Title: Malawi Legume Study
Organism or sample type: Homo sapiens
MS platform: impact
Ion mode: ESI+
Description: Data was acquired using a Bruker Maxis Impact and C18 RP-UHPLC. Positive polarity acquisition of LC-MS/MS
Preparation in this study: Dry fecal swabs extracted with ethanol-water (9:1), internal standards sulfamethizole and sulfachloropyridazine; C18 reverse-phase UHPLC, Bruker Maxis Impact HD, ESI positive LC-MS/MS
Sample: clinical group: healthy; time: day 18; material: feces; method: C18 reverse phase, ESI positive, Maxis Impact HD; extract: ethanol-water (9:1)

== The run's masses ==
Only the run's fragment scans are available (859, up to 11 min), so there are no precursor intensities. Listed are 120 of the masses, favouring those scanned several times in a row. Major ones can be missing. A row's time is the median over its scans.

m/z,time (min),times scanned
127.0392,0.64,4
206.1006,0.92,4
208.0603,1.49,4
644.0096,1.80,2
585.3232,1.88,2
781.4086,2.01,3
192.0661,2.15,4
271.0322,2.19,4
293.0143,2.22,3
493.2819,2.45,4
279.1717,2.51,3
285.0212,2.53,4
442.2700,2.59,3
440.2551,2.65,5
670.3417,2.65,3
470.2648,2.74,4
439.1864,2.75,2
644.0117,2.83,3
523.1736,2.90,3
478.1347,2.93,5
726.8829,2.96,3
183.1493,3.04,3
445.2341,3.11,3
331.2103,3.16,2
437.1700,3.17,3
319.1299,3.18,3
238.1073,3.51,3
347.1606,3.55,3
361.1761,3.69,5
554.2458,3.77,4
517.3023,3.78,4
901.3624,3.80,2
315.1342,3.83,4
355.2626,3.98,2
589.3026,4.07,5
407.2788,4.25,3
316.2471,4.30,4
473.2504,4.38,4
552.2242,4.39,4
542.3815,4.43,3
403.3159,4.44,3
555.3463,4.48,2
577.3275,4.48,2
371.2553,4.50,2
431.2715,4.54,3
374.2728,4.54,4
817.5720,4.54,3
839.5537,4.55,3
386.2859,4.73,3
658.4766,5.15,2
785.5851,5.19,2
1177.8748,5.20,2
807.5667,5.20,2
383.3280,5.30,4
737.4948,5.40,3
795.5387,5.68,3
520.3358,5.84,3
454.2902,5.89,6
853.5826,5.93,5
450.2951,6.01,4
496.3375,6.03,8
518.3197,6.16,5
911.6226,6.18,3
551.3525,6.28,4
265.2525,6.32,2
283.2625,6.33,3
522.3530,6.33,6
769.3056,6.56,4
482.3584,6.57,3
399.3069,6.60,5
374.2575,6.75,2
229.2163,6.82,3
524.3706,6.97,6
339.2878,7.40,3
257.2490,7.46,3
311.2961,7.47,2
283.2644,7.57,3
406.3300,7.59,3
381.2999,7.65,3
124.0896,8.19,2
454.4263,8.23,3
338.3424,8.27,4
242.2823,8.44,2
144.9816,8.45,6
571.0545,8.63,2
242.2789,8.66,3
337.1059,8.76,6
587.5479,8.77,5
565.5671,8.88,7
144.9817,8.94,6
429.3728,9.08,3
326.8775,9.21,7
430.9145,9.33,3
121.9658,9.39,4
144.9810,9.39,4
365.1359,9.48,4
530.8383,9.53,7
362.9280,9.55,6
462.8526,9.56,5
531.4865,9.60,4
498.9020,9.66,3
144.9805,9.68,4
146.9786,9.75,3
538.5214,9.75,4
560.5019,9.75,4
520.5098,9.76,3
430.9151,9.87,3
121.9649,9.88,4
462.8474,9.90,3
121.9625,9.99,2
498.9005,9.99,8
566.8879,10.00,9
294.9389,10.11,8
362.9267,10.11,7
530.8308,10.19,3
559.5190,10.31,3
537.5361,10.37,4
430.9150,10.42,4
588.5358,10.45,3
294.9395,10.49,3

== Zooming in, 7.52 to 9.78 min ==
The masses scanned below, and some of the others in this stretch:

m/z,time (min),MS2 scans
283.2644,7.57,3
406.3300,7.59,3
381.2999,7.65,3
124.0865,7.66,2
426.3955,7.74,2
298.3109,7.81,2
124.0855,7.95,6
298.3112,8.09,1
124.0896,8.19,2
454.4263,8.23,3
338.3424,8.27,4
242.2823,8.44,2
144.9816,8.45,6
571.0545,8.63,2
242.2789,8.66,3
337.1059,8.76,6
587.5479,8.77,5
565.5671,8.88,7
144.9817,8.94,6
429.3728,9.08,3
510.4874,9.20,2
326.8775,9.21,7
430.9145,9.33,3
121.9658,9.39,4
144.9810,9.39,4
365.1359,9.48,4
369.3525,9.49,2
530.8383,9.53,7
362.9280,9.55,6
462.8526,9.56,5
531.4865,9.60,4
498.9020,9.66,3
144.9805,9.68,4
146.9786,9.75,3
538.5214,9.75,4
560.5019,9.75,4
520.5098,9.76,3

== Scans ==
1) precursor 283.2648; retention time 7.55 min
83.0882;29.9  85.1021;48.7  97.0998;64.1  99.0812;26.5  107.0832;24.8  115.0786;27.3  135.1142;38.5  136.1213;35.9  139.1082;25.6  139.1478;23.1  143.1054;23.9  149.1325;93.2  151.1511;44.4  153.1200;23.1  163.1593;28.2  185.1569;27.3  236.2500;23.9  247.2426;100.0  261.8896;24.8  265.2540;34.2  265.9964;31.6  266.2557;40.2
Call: The ion is C18H35O2+. Some main peaks are unassigned, so the spectrum may be mixed.

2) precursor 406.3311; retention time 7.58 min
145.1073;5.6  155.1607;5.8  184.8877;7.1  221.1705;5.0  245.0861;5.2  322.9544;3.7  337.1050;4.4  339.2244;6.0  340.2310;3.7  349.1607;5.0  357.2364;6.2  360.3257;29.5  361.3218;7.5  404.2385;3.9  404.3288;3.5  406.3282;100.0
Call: Ion formula probably C25H44NO3+.

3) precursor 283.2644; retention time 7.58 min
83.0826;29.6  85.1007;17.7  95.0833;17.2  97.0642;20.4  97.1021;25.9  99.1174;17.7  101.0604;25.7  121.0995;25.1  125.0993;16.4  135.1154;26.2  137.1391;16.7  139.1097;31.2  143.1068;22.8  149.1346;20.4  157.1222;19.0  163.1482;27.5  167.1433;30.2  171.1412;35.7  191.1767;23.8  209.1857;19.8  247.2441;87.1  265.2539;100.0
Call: The ion is C18H35O2+.

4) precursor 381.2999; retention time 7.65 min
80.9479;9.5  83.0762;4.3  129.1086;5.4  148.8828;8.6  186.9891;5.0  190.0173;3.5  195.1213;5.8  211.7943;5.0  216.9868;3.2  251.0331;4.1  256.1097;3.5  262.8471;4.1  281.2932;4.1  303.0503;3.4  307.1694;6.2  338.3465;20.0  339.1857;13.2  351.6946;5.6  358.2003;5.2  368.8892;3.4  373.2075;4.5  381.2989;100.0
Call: Ion formula probably C23H41O4+. A better scan would help confirm this.

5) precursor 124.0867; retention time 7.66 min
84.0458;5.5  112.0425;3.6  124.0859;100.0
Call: Ion formula probably C6H10N3+. A better scan would help confirm this.

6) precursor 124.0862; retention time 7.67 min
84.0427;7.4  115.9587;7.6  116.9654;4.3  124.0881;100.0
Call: Ion formula probably C6H10N3+. A better scan would help confirm this.

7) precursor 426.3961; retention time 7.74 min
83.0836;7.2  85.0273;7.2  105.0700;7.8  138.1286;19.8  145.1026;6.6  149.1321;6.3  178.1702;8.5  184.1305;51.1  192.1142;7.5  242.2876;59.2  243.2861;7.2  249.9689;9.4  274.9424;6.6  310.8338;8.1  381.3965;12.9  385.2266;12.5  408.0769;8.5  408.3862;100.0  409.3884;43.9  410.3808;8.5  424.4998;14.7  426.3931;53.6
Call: The ion is C26H52NO3+. A better scan would help confirm this. Estimated probability 0.96.
Peak assignments:
- m/z 85.0273 C4H5O2+
- m/z 105.0700 C8H9+
- m/z 138.1286 C9H16N+
- m/z 149.1321 C11H17+
- m/z 408.3862 C26H50NO2+ (H2O lost)
- m/z 426.3931 C26H52NO3+ (precursor)

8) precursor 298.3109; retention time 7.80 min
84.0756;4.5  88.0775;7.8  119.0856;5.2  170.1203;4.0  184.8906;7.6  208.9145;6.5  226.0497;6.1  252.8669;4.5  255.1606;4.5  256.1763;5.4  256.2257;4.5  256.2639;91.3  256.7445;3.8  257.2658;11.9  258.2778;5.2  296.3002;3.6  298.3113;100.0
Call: Likely formula C19H39NO ([M+H]+, ion C19H40NO+). Estimated probability 0.98.
Peak assignments:
- m/z 256.2639 C16H34NO+ (C3H6 lost)
- m/z 258.2778 C16H36NO+ (C3H4 lost)
- m/z 298.3113 C19H40NO+ (precursor)

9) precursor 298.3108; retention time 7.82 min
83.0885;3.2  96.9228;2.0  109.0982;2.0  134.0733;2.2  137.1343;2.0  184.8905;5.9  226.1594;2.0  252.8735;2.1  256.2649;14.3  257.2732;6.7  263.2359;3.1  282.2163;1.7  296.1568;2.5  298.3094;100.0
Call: Likely formula C19H39NO ([M+H]+, ion C19H40NO+).

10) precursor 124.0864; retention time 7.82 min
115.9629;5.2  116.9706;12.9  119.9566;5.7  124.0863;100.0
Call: Ion formula probably C6H10N3+.

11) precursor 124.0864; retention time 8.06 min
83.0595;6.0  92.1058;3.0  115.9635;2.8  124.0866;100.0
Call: Ion formula probably C6H10N3+. Estimated probability 0.61.
Peak assignments:
- m/z 83.0595 C4H7N2+ (C2H3N lost)
- m/z 124.0866 C6H10N3+ (precursor)

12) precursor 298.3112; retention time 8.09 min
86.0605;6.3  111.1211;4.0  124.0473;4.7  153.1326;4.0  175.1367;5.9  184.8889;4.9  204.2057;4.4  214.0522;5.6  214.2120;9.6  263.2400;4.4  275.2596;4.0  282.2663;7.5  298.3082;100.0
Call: Ion formula probably C19H40NO+. A better scan would help confirm this.

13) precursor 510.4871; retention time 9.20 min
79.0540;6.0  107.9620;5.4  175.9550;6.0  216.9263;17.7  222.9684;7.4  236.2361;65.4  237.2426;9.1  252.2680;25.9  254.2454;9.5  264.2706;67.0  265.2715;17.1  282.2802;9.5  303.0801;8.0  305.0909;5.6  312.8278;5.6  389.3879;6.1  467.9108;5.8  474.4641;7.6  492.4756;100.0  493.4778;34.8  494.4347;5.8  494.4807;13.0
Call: Level 3: Cer 32:1;O2 | C32H63NO3 | [M+H]+.
Peak assignments:
- m/z 79.0540 C6H7+
- m/z 236.2361 C16H30N+
- m/z 252.2680 C17H34N+
- m/z 264.2706 C18H34N+
- m/z 282.2802 C18H36NO+
- m/z 474.4641 C32H60NO+ (2 H2O lost)
- m/z 492.4756 C32H62NO2+ (H2O lost)

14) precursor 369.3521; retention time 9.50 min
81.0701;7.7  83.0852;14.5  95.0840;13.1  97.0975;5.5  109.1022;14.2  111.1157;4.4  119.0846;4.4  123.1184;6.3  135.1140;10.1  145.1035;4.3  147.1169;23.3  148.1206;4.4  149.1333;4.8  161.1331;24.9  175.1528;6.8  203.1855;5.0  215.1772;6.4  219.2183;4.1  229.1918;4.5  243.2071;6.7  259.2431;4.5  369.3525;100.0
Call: The ion is C27H45+. Estimated probability 1.00.
Ranked candidates:
- 8% 9,10-seco-5,7,10(19)-cholestatriene, C=C1CCCCC1=CC=C1CCCC2(C)C1CCC2C(C)CCCC(C)C as [M+H]+
- 6% CC(C)CCCC(C)C1CCC2C3CC(O)C4=CCCCC4(C)C3CCC12C as [M+H-H2O]+
- 4% Allocholesterol, CC(C)CCCC(C)C1CCC2C3CCC4=CC(O)CCC4(C)C3CCC12C as [M+H-H2O]+
- 82% something else
Peak assignments:
- m/z 81.0701 C6H9+
- m/z 83.0852 C6H11+
- m/z 109.1022 C8H13+
- m/z 111.1157 C8H15+
- m/z 119.0846 C9H11+
- m/z 147.1169 C11H15+
- m/z 149.1333 C11H17+
- m/z 161.1331 C12H17+
- m/z 259.2431 C19H31+
- m/z 369.3525 C27H45+ (precursor)

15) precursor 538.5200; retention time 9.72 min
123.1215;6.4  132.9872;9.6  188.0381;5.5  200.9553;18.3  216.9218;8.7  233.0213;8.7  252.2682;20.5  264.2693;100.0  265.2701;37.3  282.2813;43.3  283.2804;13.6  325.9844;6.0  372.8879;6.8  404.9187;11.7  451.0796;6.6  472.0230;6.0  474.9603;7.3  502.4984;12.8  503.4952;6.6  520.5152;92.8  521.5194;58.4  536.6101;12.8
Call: ceramide; Cer 18:1;O2/16:0; C34H67NO3; [M+H]+.
Peak assignments:
- m/z 252.2682 C17H34N+
- m/z 264.2693 C18H34N+
- m/z 282.2813 C18H36NO+
- m/z 502.4984 C34H64NO+ (2 H2O lost)

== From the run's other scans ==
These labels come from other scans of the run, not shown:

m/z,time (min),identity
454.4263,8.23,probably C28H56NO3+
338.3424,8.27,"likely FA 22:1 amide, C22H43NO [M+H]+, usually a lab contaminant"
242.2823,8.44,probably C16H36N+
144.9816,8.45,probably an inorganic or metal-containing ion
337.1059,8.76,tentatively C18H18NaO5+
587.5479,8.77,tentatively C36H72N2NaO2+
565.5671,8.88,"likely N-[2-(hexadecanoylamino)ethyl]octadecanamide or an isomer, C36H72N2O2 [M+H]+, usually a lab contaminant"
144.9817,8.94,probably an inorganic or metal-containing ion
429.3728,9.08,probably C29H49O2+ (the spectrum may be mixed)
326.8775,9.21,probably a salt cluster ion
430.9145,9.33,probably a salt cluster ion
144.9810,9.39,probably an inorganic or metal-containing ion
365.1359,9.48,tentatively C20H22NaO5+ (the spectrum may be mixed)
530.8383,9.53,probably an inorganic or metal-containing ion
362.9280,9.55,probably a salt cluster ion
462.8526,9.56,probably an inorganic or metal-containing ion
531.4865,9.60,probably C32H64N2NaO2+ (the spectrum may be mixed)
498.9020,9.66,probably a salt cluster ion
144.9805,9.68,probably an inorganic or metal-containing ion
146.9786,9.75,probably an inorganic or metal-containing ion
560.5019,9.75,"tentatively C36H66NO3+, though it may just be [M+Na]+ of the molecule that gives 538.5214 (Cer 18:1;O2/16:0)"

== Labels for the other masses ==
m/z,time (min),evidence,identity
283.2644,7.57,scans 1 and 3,probably C18H35O2+ (the spectrum may be mixed)
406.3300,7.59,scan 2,tentatively C25H44NO3+
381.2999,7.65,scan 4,tentatively C23H41O4+
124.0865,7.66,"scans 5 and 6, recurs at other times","tentatively C6H10N3+ (perhaps background, or a peak's tail)"
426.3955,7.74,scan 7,probably C26H52NO3+
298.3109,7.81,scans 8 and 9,probably C19H39NO [M+H]+
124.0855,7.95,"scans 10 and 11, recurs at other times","tentatively C6H10N3+ (perhaps background, or a peak's tail)"
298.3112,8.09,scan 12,tentatively C19H40NO+
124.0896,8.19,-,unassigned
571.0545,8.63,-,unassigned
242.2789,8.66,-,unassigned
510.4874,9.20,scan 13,"Cer 32:1;O2, C32H63NO3 [M+H]+"
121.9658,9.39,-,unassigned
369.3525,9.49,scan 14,C27H45+
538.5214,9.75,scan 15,"Cer 18:1;O2/16:0, C34H67NO3 [M+H]+"
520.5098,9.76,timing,probably [M+H-H2O]+ of the molecule that gives 538.5214 (Cer 18:1;O2/16:0)

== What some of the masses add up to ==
- At 9.75 min, 2 masses probably come from one molecule, Cer 18:1;O2/16:0 (C34H67NO3): 538.5214 [M+H]+ and 520.5098 [M+H-H2O]+.